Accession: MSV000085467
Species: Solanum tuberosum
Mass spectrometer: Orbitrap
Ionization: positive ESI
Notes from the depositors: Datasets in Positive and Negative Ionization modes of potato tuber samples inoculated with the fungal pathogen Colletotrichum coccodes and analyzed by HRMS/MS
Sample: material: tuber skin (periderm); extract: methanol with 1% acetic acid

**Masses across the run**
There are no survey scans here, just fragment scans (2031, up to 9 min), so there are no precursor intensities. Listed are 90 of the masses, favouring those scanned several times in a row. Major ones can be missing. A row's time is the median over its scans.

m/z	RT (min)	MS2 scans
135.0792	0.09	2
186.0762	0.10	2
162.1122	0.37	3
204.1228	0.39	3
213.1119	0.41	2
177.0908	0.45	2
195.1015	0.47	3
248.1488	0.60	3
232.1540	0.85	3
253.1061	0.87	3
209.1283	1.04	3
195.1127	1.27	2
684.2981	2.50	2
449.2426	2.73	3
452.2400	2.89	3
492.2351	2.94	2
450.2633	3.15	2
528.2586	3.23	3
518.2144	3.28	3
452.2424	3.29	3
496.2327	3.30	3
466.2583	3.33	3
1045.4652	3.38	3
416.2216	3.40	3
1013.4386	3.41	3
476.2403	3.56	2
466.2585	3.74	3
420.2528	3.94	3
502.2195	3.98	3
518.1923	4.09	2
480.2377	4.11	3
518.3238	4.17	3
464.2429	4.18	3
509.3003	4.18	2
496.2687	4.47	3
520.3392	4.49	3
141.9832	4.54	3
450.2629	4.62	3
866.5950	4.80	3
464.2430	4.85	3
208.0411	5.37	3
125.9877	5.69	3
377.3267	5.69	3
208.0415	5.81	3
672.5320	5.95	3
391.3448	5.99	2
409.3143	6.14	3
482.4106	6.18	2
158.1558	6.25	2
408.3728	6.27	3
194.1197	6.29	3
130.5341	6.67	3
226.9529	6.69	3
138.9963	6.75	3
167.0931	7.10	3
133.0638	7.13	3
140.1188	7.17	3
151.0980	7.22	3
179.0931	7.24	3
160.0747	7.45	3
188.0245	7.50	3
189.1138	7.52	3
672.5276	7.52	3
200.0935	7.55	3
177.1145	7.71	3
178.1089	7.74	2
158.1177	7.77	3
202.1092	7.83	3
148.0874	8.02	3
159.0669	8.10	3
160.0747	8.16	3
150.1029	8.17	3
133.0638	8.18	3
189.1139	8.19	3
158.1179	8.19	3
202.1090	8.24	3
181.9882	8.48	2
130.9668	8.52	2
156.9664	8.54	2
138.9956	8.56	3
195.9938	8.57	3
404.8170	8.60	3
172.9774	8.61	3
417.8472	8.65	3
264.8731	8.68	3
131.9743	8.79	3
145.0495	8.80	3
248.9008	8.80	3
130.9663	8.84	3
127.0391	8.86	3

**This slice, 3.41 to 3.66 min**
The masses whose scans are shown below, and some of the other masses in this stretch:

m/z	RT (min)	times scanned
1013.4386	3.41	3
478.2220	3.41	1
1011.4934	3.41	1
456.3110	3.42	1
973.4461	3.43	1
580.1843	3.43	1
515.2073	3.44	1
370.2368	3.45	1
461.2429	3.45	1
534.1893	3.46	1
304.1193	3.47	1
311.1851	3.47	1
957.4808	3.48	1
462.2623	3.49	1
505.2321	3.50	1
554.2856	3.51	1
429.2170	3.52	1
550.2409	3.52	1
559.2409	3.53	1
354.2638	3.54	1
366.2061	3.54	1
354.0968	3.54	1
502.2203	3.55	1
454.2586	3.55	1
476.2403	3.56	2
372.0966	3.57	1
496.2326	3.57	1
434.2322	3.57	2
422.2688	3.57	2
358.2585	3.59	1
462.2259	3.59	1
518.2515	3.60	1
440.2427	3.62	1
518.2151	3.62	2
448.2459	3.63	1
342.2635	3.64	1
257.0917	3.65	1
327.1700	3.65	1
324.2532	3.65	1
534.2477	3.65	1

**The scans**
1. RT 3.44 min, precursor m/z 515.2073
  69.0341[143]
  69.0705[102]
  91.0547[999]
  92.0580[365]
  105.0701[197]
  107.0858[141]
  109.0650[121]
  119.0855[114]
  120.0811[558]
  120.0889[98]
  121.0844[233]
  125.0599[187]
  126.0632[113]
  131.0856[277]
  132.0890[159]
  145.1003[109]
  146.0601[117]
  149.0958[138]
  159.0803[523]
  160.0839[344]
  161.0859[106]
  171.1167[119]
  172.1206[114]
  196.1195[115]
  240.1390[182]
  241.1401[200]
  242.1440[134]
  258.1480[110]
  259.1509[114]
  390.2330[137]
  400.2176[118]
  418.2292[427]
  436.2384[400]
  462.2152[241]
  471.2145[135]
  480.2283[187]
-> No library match. No confident formula. By mass alone: 171.1167 C13H15+, 131.0856 C10H11+, 125.0599 C7H9O2+, 120.0811 C8H10N+, 119.0855 C9H11+, 109.0650 C7H9O+, 107.0858 C8H11+, 105.0701 C8H9+, 91.0547 C7H7+, 69.0705 C5H9+, 69.0341 C4H5O+. Possible markers: 120.0811 (phenylalanine immonium), 91.0547 (benzyl or tropylium).

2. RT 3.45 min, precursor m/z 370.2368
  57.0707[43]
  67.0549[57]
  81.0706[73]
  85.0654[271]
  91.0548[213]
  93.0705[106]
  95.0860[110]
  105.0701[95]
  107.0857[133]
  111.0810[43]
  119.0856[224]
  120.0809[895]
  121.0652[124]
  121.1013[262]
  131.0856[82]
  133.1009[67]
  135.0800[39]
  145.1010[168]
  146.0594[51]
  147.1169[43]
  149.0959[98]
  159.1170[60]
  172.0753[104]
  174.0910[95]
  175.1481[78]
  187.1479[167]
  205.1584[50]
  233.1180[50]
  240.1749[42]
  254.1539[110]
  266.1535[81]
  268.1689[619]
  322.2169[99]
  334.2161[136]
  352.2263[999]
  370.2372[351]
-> Best ion formula, uncertain: C23H32NO3+.
Fragment ions: 370.2372 = C23H32NO3+ precursor | 334.2161 = C23H28NO+ | 322.2169 = C22H28NO+ | 266.1535 = C18H20NO+ | 254.1539 = C17H20NO+ | 240.1749 = C17H22N+ | 233.1180 = C14H17O3+ | 205.1584 = C14H21O+ | 187.1479 = C14H19+ | 175.1481 = C13H19+ | 174.0910 = C11H12NO+ | 172.0753 = C11H10NO+ | 159.1170 = C12H15+ | 149.0959 = C10H13O+ | 147.1169 = C11H15+ | 146.0594 = C9H8NO+ | 145.1010 = C11H13+ | 133.1009 = C10H13+ | 131.0856 = C10H11+ | 121.1013 = C9H13+ | 121.0652 = C8H9O+ | 120.0809 = C8H10N+ | 119.0856 = C9H11+ | 111.0810 = C7H11O+ | 107.0857 = C8H11+ | 105.0701 = C8H9+ | 95.0860 = C7H11+ | 93.0705 = C7H9+ | 91.0548 = C7H7+ | 85.0654 = C5H9O+ | 81.0706 = C6H9+ | 67.0549 = C5H7+ | 57.0707 = C4H9+

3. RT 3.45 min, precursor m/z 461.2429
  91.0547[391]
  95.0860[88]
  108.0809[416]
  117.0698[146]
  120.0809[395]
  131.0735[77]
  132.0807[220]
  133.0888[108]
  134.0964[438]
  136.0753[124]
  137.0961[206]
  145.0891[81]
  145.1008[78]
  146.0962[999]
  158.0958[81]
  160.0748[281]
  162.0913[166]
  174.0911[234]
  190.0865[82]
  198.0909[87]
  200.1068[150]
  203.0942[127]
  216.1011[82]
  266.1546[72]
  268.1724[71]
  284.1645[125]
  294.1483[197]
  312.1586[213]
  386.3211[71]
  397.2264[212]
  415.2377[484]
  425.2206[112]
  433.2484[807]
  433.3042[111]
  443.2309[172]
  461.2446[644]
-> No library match. Candidate ion formulas, none certain: C20H37N4O6S+ 0.31. Neutral losses: CO to 433.2484, CH2O2 to 415.2377. By mass alone: 146.0962 C10H12N+, 134.0964 C9H12N+, 132.0807 C9H10N+, 120.0809 C8H10N+, 117.0698 C9H9+, 108.0809 C7H10N+, 95.0860 C7H11+, 91.0547 C7H7+. Possible markers: 120.0809 (phenylalanine immonium), 91.0547 (benzyl or tropylium).

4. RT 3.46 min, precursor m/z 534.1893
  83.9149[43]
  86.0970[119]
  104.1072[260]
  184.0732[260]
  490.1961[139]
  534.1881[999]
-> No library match. No confident formula. By mass alone: 104.1072 C5H14NO+, 86.0970 C5H12N+. Possible markers: 104.1072 (choline).

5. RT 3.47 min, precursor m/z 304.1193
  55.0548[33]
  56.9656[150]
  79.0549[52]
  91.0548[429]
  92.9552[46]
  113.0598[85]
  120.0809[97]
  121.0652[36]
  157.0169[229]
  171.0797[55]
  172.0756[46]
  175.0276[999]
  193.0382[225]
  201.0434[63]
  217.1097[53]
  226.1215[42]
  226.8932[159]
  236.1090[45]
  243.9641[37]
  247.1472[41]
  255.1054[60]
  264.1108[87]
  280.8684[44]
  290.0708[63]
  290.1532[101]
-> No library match. No confident formula. By mass alone: 120.0809 C8H10N+, 113.0598 C6H9O2+, 91.0548 C7H7+, 79.0549 C6H7+. Possible markers: 91.0548 (benzyl or tropylium).

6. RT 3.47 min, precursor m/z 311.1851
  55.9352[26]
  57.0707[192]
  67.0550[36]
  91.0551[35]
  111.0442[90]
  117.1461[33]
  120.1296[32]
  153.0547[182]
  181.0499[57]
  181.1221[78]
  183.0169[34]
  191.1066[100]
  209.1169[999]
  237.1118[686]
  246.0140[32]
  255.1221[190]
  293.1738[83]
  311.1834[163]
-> C17H27O5+; most likely C17H26O5 as [M+H]+. No structure assigned.
Fragment ions: 311.1834 = C17H27O5+ precursor | 237.1118 = C13H17O4+ | 209.1169 = C12H17O3+ | 191.1066 = C12H15O2+ | 181.1221 = C11H17O2+ | 181.0499 = C9H9O4+ | 153.0547 = C8H9O3+ | 111.0442 = C6H7O2+ | 57.0707 = C4H9+

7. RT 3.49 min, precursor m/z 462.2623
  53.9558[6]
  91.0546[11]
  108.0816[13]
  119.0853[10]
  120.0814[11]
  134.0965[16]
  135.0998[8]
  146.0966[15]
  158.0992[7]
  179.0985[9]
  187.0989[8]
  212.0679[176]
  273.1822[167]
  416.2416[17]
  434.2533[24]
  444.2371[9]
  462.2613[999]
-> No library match. No confident formula. By mass alone: 146.0966 C10H12N+, 134.0965 C9H12N+, 120.0814 C8H10N+, 119.0853 C9H11+, 108.0816 C7H10N+, 91.0546 C7H7+.

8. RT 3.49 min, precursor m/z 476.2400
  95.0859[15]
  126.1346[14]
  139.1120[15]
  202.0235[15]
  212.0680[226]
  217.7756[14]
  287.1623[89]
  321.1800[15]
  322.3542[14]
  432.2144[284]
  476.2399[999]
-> Composition C27H35NNaO5+; not identified further. This ion alone may not settle the call.
Fragment ions: 476.2399 = C27H35NNaO5+ precursor | 432.2144 = C25H31NNaO4+ | 287.1623 = C16H24NaO3+ | 212.0680 = C11H11NNaO2+ | 139.1120 = C9H15O+ | 95.0859 = C7H11+

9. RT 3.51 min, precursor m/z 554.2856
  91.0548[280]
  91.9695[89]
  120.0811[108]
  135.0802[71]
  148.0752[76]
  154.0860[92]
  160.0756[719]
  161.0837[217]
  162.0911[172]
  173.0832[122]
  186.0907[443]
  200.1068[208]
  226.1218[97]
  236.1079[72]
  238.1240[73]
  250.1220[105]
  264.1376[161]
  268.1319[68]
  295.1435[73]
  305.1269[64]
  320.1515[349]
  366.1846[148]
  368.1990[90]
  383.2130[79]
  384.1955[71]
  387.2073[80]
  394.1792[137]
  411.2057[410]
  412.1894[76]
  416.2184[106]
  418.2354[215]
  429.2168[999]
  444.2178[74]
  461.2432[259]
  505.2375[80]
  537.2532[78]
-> Composition C30H40N3O7+; not identified further.
Fragment ions: 461.2432 = C28H33N2O4+ | 444.2178 = C28H30NO4+ | 429.2168 = C27H29N2O3+ | 418.2354 = C22H32N3O5+ | 416.2184 = C22H30N3O5+ | 411.2057 = C24H29NO5+• | 394.1792 = C24H26O5+• | 387.2073 = C25H27N2O2+ | 366.1846 = C23H26O4+• | 320.1515 = C20H20N2O2+• | 238.1240 = C16H16NO+ | 236.1079 = C16H14NO+ | 200.1068 = C13H14NO+ | 173.0832 = C11H11NO+• | 162.0911 = C10H12NO+ | 161.0837 = C10H11NO+• | 160.0756 = C10H10NO+ | 154.0860 = C8H12NO2+ | 148.0752 = C9H10NO+ | 135.0802 = C9H11O+ | 120.0811 = C8H10N+ | 91.0548 = C7H7+

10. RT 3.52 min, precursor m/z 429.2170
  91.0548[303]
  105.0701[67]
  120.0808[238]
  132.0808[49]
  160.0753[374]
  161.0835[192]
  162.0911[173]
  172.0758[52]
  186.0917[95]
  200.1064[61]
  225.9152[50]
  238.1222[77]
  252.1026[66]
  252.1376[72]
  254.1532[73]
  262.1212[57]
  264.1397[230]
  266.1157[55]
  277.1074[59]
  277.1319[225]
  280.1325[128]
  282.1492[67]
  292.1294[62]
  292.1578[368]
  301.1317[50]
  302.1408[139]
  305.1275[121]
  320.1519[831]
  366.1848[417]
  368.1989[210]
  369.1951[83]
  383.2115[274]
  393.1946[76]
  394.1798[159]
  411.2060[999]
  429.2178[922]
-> C27H29N2O3+; most likely C27H28N2O3 as [M+H]+. No structure assigned.
Fragment ions: 429.2178 = C27H29N2O3+ precursor | 411.2060 = C27H27N2O2+ | 394.1798 = C27H24NO2+ | 383.2115 = C26H27N2O+ | 366.1848 = C26H24NO+ | 320.1519 = C20H20N2O2+• | 302.1408 = C20H18N2O+• | 292.1578 = C19H20N2O+• | 282.1492 = C18H20NO2+ | 264.1397 = C18H18NO+ | 252.1026 = C16H14NO2+ | 186.0917 = C12H12NO+ | 172.0758 = C11H10NO+ | 162.0911 = C10H12NO+ | 161.0835 = C10H11NO+• | 160.0753 = C10H10NO+ | 132.0808 = C9H10N+ | 120.0808 = C8H10N+ | 105.0701 = C8H9+ | 91.0548 = C7H7+

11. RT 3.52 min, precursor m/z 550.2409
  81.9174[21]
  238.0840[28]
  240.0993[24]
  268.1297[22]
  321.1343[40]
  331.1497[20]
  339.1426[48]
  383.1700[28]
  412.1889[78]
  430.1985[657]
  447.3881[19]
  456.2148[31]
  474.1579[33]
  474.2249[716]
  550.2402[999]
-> C29H37NNaO8+; most likely C29H37NO8 as [M+Na]+. No structure assigned. Class: Isoindoles and derivatives.
Possible structures for C29H37NO8 [M+Na]+ (probability): COC(=O)OC12C(=O)NC(Cc3ccccc3)C1C(C)C1(C)OC1C2C=CCC(C)C(=O)C(C)(O)CC=O (41%) | Cytochalasin Z19, C=C1C(C)C2C(Cc3ccccc3)NC(=O)C2(OC(=O)OC)C(C=CCC(C)C(=O)C(C)(O)CC=O)C1O (9%) | not listed (50%)
Fragment ions: 550.2402 = C29H37NNaO8+ precursor | 474.2249 = C27H33NNaO5+ | 456.2148 = C27H31NNaO4+ | 430.1985 = C25H29NNaO4+ | 412.1889 = C25H27NNaO3+ | 339.1426 = C15H24NaO7+ | 321.1343 = C17H21O6+

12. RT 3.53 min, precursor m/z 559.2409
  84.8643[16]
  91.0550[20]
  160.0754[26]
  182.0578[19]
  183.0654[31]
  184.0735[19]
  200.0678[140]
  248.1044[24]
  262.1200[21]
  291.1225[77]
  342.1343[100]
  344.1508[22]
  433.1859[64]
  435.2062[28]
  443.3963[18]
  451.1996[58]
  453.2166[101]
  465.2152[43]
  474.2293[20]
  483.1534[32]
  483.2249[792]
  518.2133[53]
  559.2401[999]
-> Composition C30H36N2NaO7+; not identified further. This ion alone may not settle the call.
Fragment ions: 559.2401 = C30H36N2NaO7+ precursor | 483.2249 = C28H32N2NaO4+ | 465.2152 = C28H30N2NaO3+ | 451.1996 = C27H28N2NaO3+ | 342.1343 = C19H20NO5+ | 291.1225 = C16H19O5+ | 200.0678 = C10H11NNaO2+

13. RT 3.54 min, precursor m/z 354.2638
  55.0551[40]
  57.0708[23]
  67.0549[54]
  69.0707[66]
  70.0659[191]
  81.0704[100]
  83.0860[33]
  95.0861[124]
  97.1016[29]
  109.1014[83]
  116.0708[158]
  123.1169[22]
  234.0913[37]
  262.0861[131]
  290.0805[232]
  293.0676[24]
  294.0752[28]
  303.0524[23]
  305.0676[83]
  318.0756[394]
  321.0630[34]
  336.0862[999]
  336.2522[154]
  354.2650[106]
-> C20H36NO4+; most likely C20H35NO4 as [M+H]+. No structure assigned. Much of the strong signal is not assigned to this ion.

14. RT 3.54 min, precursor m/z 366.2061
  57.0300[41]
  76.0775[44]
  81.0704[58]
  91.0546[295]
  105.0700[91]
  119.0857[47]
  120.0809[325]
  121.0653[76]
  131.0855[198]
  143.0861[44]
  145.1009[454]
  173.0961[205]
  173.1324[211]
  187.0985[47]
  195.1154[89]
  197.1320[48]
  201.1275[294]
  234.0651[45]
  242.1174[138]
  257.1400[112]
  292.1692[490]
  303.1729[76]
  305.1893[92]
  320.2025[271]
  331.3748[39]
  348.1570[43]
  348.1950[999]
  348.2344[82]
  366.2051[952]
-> Composition C23H28NO3+; not identified further.
Fragment ions: 366.2051 = C23H28NO3+ precursor | 320.2025 = C22H26NO+ | 292.1692 = C20H22NO+ | 242.1174 = C15H16NO2+ | 201.1275 = C14H17O+ | 197.1320 = C15H17+ | 173.1324 = C13H17+ | 173.0961 = C12H13O+ | 145.1009 = C11H13+ | 143.0861 = C11H11+ | 131.0855 = C10H11+ | 121.0653 = C8H9O+ | 120.0809 = C8H10N+ | 119.0857 = C9H11+ | 105.0700 = C8H9+ | 91.0546 = C7H7+ | 81.0704 = C6H9+

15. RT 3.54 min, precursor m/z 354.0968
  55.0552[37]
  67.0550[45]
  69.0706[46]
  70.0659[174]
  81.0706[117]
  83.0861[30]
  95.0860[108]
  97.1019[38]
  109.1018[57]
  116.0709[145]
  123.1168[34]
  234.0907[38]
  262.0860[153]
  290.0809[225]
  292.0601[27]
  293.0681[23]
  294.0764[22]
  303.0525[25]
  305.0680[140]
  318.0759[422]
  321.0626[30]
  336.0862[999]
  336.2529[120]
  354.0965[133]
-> C19H16NO6+; most likely C19H15NO6 as [M+H]+. No structure assigned.
Fragment ions: 354.0965 = C19H16NO6+ precursor | 336.0862 = C19H14NO5+ | 318.0759 = C19H12NO4+ | 305.0680 = C18H11NO4+• | 290.0809 = C18H12NO3+ | 262.0860 = C17H12NO2+ | 81.0706 = C6H9+ | 70.0659 = C4H8N+ | 69.0706 = C5H9+ | 67.0550 = C5H7+

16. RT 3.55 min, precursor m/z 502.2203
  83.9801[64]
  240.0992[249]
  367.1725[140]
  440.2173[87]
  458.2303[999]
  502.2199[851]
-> C28H33NNaO6+; most likely C28H33NO6 as [M+Na]+. No structure assigned. Class: Isoindoles and derivatives.
Possible structures for C28H33NO6 [M+Na]+ (probability): CC1C=COC(=O)OC23C(O)=NC(Cc4ccccc4)C2C(C)C2(C)OC2C3C=CCC(C)C1=O (9%) | CC1=C(C)C2C(Cc3ccccc3)NC(=O)C23OC(=O)OC=CC(C)C(=O)C(C)CC=CC3C1O (in silico) (3%) | not listed (88%)
Fragment ions: 502.2199 = C28H33NNaO6+ precursor | 458.2303 = C27H33NNaO4+ | 240.0992 = C13H15NNaO2+

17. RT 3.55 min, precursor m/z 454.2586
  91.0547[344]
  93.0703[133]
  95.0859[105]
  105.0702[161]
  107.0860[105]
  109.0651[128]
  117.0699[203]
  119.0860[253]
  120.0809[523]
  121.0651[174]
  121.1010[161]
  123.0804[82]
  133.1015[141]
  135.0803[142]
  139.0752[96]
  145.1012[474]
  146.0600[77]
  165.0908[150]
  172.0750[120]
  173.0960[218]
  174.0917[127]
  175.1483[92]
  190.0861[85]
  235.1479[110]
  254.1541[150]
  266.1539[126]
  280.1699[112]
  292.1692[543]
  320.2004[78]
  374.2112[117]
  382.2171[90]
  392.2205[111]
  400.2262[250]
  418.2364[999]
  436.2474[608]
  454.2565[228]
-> Composition C27H36NO5+; not identified further.
Fragment ions: 454.2565 = C27H36NO5+ precursor | 436.2474 = C27H34NO4+ | 400.2262 = C24H32O5+• | 382.2171 = C27H28NO+ | 374.2112 = C25H28NO2+ | 320.2004 = C22H26NO+ | 292.1692 = C20H22NO+ | 280.1699 = C19H22NO+ | 266.1539 = C18H20NO+ | 254.1541 = C17H20NO+ | 235.1479 = C18H19+ | 190.0861 = C11H12NO2+ | 175.1483 = C13H19+ | 174.0917 = C11H12NO+ | 173.0960 = C12H13O+ | 165.0908 = C10H13O2+ | 146.0600 = C9H8NO+ | 145.1012 = C11H13+ | 139.0752 = C8H11O2+ | 135.0803 = C9H11O+ | 133.1015 = C10H13+ | 123.0804 = C8H11O+ | 121.1010 = C9H13+ | 121.0651 = C8H9O+ | 120.0809 = C8H10N+ | 119.0860 = C9H11+ | 117.0699 = C9H9+ | 109.0651 = C7H9O+ | 107.0860 = C8H11+ | 105.0702 = C8H9+ | 95.0859 = C7H11+ | 93.0703 = C7H9+ | 91.0547 = C7H7+

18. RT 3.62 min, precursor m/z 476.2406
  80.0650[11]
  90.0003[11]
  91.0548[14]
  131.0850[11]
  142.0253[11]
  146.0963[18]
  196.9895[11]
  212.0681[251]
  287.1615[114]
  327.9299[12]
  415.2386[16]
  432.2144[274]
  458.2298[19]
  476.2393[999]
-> Composition C27H35NNaO5+; not identified further. This ion alone may not settle the call.
Fragment ions: 476.2393 = C27H35NNaO5+ precursor | 458.2298 = C27H33NNaO4+ | 432.2144 = C25H31NNaO4+ | 287.1615 = C16H24NaO3+ | 212.0681 = C11H11NNaO2+ | 146.0963 = C10H12N+ | 131.0850 = C10H11+ | 91.0548 = C7H7+

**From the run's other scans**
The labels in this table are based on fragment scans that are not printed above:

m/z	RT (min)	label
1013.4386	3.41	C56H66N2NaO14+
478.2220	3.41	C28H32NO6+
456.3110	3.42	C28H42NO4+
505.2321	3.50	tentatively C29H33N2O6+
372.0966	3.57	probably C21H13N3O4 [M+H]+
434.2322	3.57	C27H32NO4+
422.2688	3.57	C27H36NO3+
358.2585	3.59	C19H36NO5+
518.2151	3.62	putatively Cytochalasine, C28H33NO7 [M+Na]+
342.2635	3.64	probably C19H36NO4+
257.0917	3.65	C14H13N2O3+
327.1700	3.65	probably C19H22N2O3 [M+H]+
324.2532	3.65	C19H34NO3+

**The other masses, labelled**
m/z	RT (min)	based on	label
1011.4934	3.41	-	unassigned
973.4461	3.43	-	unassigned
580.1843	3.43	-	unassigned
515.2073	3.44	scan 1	unassigned
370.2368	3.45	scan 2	tentatively C23H32NO3+
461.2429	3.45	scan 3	unassigned
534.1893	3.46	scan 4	unassigned
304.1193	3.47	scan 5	unassigned
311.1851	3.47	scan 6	probably C17H26O5 [M+H]+
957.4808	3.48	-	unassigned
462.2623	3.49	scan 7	unassigned
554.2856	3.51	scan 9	C30H40N3O7+
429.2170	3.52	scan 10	probably C27H28N2O3 [M+H]+
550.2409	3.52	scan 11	probably C29H37NO8 [M+Na]+
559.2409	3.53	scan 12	probably C30H36N2NaO7+
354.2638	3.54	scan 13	probably C20H35NO4 [M+H]+ (the spectrum may be mixed)
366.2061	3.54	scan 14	C23H28NO3+
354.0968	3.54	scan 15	probably C19H15NO6 [M+H]+
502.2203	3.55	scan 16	probably C28H33NO6 [M+Na]+
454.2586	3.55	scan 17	C27H36NO5+
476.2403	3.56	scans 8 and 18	probably C27H35NNaO5+
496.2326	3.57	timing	probably [M+H]+ of the molecule that gives 518.2151 (putatively Cytochalasine)
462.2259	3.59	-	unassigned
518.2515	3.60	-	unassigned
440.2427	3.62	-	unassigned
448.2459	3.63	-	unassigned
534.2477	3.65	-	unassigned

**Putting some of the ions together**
- At 3.62 min, 2 masses probably come from one molecule, putatively Cytochalasine (C28H33NO7): 518.2151 [M+Na]+ and 496.2326 [M+H]+.